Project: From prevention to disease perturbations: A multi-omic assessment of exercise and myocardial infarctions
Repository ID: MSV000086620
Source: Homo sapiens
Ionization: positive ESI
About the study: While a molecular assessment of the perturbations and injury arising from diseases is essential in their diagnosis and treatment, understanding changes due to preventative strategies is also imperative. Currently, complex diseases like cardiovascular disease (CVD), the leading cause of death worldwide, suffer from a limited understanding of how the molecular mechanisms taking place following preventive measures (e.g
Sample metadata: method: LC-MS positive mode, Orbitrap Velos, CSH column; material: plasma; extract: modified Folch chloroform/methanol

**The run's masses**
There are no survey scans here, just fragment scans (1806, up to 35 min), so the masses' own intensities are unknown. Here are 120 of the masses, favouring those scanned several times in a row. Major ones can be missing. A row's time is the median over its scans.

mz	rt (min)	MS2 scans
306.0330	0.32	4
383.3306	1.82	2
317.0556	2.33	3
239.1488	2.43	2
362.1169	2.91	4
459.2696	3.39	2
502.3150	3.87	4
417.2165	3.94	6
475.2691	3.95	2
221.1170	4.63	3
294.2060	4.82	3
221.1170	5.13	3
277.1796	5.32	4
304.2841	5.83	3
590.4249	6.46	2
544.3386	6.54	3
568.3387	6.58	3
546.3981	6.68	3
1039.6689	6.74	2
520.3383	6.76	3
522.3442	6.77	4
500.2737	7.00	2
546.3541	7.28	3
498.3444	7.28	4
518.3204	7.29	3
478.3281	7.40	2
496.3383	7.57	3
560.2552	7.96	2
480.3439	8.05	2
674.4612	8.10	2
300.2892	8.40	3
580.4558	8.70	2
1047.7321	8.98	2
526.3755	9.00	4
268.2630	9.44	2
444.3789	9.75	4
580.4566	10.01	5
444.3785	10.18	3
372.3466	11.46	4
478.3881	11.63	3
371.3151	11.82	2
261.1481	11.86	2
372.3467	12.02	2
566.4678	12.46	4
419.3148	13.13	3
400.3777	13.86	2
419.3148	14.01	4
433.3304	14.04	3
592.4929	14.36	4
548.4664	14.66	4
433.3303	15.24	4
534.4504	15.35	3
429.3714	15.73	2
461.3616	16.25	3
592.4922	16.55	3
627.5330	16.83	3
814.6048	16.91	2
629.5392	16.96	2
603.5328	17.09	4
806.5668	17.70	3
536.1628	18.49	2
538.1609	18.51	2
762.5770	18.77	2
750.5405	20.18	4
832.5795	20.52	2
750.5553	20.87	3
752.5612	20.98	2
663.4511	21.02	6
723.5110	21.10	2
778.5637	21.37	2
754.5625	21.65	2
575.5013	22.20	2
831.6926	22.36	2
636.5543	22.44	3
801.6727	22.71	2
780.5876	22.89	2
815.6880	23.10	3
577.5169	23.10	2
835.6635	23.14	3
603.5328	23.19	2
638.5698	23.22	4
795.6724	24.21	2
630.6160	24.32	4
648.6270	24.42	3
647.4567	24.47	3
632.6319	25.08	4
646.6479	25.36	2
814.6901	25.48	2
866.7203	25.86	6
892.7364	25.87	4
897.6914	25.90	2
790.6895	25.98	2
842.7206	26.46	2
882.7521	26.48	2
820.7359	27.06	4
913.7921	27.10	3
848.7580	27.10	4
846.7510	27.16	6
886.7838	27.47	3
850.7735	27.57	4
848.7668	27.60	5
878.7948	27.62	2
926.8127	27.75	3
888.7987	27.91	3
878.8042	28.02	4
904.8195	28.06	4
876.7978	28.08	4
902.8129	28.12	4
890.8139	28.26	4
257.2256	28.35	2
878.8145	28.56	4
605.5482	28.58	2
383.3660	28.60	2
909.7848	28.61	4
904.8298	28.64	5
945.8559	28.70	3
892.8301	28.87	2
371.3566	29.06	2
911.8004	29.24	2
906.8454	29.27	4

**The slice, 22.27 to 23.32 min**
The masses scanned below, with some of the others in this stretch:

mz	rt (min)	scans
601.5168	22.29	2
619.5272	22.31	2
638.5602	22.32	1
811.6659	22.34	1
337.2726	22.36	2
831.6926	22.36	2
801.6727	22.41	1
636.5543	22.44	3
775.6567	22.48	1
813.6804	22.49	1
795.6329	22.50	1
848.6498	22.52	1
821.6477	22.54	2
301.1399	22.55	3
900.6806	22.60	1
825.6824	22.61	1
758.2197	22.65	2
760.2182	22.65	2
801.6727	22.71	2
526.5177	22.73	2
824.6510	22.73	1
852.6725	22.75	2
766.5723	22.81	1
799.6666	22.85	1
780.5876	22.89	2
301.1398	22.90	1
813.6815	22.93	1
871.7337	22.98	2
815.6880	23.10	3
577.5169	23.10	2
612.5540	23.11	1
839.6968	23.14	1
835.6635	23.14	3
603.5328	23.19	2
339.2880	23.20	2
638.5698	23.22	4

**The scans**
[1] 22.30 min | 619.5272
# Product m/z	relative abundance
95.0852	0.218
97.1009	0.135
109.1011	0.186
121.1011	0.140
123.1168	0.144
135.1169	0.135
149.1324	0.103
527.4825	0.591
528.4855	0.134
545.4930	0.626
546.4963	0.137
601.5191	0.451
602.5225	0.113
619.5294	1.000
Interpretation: Likely formula C39H70O5 ([M+H]+, ion C39H71O5+). Estimated probability 0.85.
Peak assignments:
  619.5294 = C39H71O5+ precursor
  601.5191 = C39H69O4+
  545.4930 = C36H65O3+
  527.4825 = C36H63O2+
  149.1324 = C11H17+
  135.1169 = C10H15+
  123.1168 = C9H15+
  121.1011 = C9H13+
  109.1011 = C8H13+
  97.1009 = C7H13+
  95.0852 = C7H11+

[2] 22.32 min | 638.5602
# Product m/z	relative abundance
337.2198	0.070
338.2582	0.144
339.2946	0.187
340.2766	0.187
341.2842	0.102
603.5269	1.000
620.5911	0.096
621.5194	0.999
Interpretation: Tentative composition C39H74NO5+. What was isolated is the M+2 isotope of that ion.

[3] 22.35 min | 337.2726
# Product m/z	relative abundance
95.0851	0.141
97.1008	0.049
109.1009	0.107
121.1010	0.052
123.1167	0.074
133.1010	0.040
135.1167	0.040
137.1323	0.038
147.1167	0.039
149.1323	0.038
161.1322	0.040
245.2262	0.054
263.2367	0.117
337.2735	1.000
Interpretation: Probably MG 18:2, C21H38O4, as [M+H-H2O]+. Estimated probability 0.72.
Peak assignments:
  337.2735 = C21H37O3+ precursor
  263.2367 = C18H31O+
  245.2262 = C18H29+
  161.1322 = C12H17+
  149.1323 = C11H17+
  147.1167 = C11H15+
  137.1323 = C10H17+
  135.1167 = C10H15+
  133.1010 = C10H13+
  123.1167 = C9H15+
  121.1010 = C9H13+
  109.1009 = C8H13+
  97.1008 = C7H13+
  95.0851 = C7H11+

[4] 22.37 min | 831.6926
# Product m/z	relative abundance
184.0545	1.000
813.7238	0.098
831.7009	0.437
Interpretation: Tentative composition C47H96N2O7P+. This scan alone may not settle the call.

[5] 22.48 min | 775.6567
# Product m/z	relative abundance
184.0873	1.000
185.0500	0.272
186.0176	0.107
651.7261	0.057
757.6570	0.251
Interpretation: A weak lead: SM 39:1;O2, C44H89N2O6P, [M+H]+. What was isolated is the M+2 isotope of that ion. Estimated probability 0.53.

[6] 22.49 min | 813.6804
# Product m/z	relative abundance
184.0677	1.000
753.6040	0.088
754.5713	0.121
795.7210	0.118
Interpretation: The ion is C47H94N2O6P+.

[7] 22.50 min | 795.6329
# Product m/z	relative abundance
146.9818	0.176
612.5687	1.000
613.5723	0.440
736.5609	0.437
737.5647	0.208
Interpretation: Likely formula C44H89N2O6P ([M+Na]+, ion C44H89N2NaO6P+). Estimated probability 0.78.
Peak assignments:
  736.5609 = C41H80NNaO6P+
  146.9818 = C2H5NaO4P+

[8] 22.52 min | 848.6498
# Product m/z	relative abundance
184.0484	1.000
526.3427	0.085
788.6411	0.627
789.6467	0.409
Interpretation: Tentative composition C50H91NO7P+. This scan alone may not settle the call.

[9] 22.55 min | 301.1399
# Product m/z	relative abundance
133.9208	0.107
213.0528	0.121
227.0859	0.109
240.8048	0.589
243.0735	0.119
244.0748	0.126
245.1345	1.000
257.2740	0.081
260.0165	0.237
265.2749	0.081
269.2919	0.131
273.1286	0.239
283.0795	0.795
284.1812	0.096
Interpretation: Tentative composition C16H22NaO4+. This scan alone may not settle the call.

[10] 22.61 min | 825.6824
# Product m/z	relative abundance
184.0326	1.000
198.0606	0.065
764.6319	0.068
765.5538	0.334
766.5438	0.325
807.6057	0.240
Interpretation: The ion is C48H94N2O6P+. This scan alone may not settle the call.

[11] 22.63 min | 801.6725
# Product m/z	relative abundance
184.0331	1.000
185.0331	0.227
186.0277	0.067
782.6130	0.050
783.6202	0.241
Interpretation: Tentative composition C46H92N2O6P+. What was isolated is the M+2 isotope of that ion.

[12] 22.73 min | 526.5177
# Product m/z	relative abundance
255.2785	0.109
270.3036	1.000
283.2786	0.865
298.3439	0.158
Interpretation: The ion is C33H68NO3+. This scan alone may not settle the call.

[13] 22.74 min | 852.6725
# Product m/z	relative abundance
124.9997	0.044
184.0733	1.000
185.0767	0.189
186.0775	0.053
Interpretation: Lipid PC O-42:5 (C50H92NO7P, [M+H]+); chains and positions are not fixed. What was isolated is the M+2 isotope of that ion. Estimated probability 0.91.

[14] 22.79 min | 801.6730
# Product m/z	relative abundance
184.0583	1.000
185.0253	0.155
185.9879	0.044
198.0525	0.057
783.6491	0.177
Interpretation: Tentative composition C46H92N2O6P+. What was isolated is the M+2 isotope of that ion.

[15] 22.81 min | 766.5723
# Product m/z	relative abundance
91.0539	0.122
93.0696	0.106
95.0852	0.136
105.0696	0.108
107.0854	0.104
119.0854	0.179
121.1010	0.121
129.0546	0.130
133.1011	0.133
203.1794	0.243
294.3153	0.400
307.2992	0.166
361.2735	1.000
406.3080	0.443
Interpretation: The ion is C44H81NO7P+. Estimated probability 0.99.
Peak assignments:
  406.3080 = C21H45NO4P+
  361.2735 = C23H37O3+
  307.2992 = C21H39O+
  294.3153 = C20H40N+
  203.1794 = C15H23+
  133.1011 = C10H13+
  129.0546 = C6H9O3+
  121.1010 = C9H13+
  119.0854 = C9H11+
  107.0854 = C8H11+
  105.0696 = C8H9+
  95.0852 = C7H11+
  93.0696 = C7H9+
  91.0539 = C7H7+

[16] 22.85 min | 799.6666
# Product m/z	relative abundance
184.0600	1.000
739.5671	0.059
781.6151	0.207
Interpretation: Tentative composition C46H92N2O6P+. This scan alone may not settle the call.

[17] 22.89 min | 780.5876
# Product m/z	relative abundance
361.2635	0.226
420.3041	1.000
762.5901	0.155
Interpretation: Tentative composition C45H83NO7P+. This scan alone may not settle the call.

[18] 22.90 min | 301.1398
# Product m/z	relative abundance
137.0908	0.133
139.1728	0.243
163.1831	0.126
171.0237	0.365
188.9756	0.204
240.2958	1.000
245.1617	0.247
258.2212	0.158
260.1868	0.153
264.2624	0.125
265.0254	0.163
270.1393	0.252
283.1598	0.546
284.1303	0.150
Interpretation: Tentative composition C16H22NaO4+. This scan alone may not settle the call.

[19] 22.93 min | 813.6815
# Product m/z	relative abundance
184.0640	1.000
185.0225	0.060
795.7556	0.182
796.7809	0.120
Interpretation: Tentative composition C47H94N2O6P+. Estimated probability 0.53.

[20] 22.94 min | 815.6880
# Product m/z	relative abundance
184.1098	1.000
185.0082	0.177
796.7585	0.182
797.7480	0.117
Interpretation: Tentative composition C47H94N2O6P+. What was isolated is the M+2 isotope of that ion. Estimated probability 0.68.

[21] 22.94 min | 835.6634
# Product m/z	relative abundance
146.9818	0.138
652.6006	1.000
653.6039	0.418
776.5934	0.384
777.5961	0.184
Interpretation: Lipid SM 42:2;O2 (C47H93N2O6P, [M+Na]+); chains and positions are not fixed. Estimated probability 1.00.
Peak assignments:
  776.5934 = C44H84NNaO6P+
  146.9818 = C2H5NaO4P+

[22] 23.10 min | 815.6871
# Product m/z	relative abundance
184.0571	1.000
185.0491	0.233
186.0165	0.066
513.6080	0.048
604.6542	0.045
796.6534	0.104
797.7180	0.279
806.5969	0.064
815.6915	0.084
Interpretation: Tentative composition C47H94N2O6P+. What was isolated is the M+2 isotope of that ion.

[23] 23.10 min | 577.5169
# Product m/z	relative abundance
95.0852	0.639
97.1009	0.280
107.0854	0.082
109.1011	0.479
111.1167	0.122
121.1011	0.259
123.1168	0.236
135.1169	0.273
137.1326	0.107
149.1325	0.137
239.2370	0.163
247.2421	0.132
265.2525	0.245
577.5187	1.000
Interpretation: The ion is C37H69O4+. Estimated probability 1.00.
Peak assignments:
  577.5187 = C37H69O4+ precursor
  265.2525 = C18H33O+
  247.2421 = C18H31+
  239.2370 = C16H31O+
  149.1325 = C11H17+
  137.1326 = C10H17+
  135.1169 = C10H15+
  123.1168 = C9H15+
  121.1011 = C9H13+
  111.1167 = C8H15+
  109.1011 = C8H13+
  107.0854 = C8H11+
  97.1009 = C7H13+
  95.0852 = C7H11+

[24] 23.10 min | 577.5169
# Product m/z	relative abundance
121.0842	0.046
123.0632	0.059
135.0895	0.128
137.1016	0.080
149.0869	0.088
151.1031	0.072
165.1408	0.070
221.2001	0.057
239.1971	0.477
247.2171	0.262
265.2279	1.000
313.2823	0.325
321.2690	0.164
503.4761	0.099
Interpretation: Tentative composition C37H69O4+. This scan alone may not settle the call. Much of the strong signal is not assigned to this ion.

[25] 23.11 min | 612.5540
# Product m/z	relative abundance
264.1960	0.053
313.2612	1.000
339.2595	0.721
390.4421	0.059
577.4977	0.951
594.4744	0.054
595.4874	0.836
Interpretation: Tentative composition C37H74NO5+. This scan alone may not settle the call.

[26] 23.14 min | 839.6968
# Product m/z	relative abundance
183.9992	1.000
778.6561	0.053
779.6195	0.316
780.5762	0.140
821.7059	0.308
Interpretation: Tentative composition C49H96N2O6P+. This scan alone may not settle the call.

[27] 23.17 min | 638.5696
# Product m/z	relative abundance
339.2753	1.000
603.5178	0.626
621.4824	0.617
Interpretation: Tentative composition C39H76NO5+.

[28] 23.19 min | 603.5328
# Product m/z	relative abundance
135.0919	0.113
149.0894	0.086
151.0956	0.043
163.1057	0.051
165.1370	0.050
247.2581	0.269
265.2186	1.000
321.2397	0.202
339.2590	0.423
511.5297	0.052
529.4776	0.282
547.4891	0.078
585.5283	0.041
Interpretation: The ion is C39H71O4+. This scan alone may not settle the call.

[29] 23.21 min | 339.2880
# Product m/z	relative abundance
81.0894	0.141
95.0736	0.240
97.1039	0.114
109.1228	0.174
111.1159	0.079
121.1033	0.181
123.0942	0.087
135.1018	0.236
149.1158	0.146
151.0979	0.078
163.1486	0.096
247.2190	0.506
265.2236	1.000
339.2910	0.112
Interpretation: The ion is C21H39O3+. This scan alone may not settle the call. Much of the strong signal is not assigned to this ion.

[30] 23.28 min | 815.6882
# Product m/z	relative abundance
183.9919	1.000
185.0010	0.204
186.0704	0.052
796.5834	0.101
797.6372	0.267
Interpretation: A weak lead: SM 42:2;O2, C47H93N2O6P, [M+H]+. What was isolated is the M+2 isotope of that ion. Estimated probability 0.65.

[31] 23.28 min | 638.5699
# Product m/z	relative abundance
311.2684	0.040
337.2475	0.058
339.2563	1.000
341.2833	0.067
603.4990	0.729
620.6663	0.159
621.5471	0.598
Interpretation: Tentative composition C39H76NO5+.

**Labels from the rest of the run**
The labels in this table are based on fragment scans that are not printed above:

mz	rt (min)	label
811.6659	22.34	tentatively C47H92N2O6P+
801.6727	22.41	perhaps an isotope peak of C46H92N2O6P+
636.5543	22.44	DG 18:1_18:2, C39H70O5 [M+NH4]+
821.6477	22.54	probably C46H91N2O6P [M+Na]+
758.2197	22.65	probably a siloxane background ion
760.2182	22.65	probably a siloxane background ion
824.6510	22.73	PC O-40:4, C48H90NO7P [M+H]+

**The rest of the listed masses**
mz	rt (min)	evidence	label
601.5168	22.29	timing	probably [M+H-H2O]+ of the molecule that gives 619.5272 (C39H70O5)
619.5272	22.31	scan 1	probably C39H70O5 [M+H]+
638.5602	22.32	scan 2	perhaps an isotope peak of C39H74NO5+
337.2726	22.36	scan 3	likely MG 18:2, C21H38O4 [M+H-H2O]+
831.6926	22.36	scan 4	tentatively C47H96N2O7P+
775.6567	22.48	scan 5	perhaps an isotope peak of C44H90N2O6P+
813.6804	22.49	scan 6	probably C47H94N2O6P+
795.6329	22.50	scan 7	probably C44H89N2O6P [M+Na]+
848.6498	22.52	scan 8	tentatively C50H91NO7P+
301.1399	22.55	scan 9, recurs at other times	tentatively C16H22NaO4+ (perhaps background, or a peak's tail)
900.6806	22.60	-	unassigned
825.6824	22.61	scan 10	probably C48H94N2O6P+
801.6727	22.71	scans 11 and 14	perhaps an isotope peak of C46H92N2O6P+
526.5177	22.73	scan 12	probably C33H68NO3+
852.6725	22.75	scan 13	perhaps an isotope peak of C50H93NO7P+
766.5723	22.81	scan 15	C44H81NO7P+
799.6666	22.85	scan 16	tentatively C46H92N2O6P+
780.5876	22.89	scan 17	tentatively C45H83NO7P+
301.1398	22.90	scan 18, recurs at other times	tentatively C16H22NaO4+ (perhaps background, or a peak's tail)
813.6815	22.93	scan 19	tentatively C47H94N2O6P+
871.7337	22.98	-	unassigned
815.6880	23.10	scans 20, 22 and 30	perhaps an isotope peak of C47H94N2O6P+
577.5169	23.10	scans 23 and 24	C37H69O4+
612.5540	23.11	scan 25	tentatively C37H74NO5+
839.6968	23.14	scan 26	tentatively C49H96N2O6P+
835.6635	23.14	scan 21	SM 42:2;O2, C47H93N2O6P [M+Na]+
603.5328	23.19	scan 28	probably C39H71O4+
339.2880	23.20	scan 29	probably C21H39O3+ (the spectrum may be mixed)
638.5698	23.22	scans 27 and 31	tentatively C39H76NO5+

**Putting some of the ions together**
- At 22.31 min, 2 masses probably come from one molecule, C39H70O5: 619.5272 [M+H]+ and 601.5168 [M+H-H2O]+.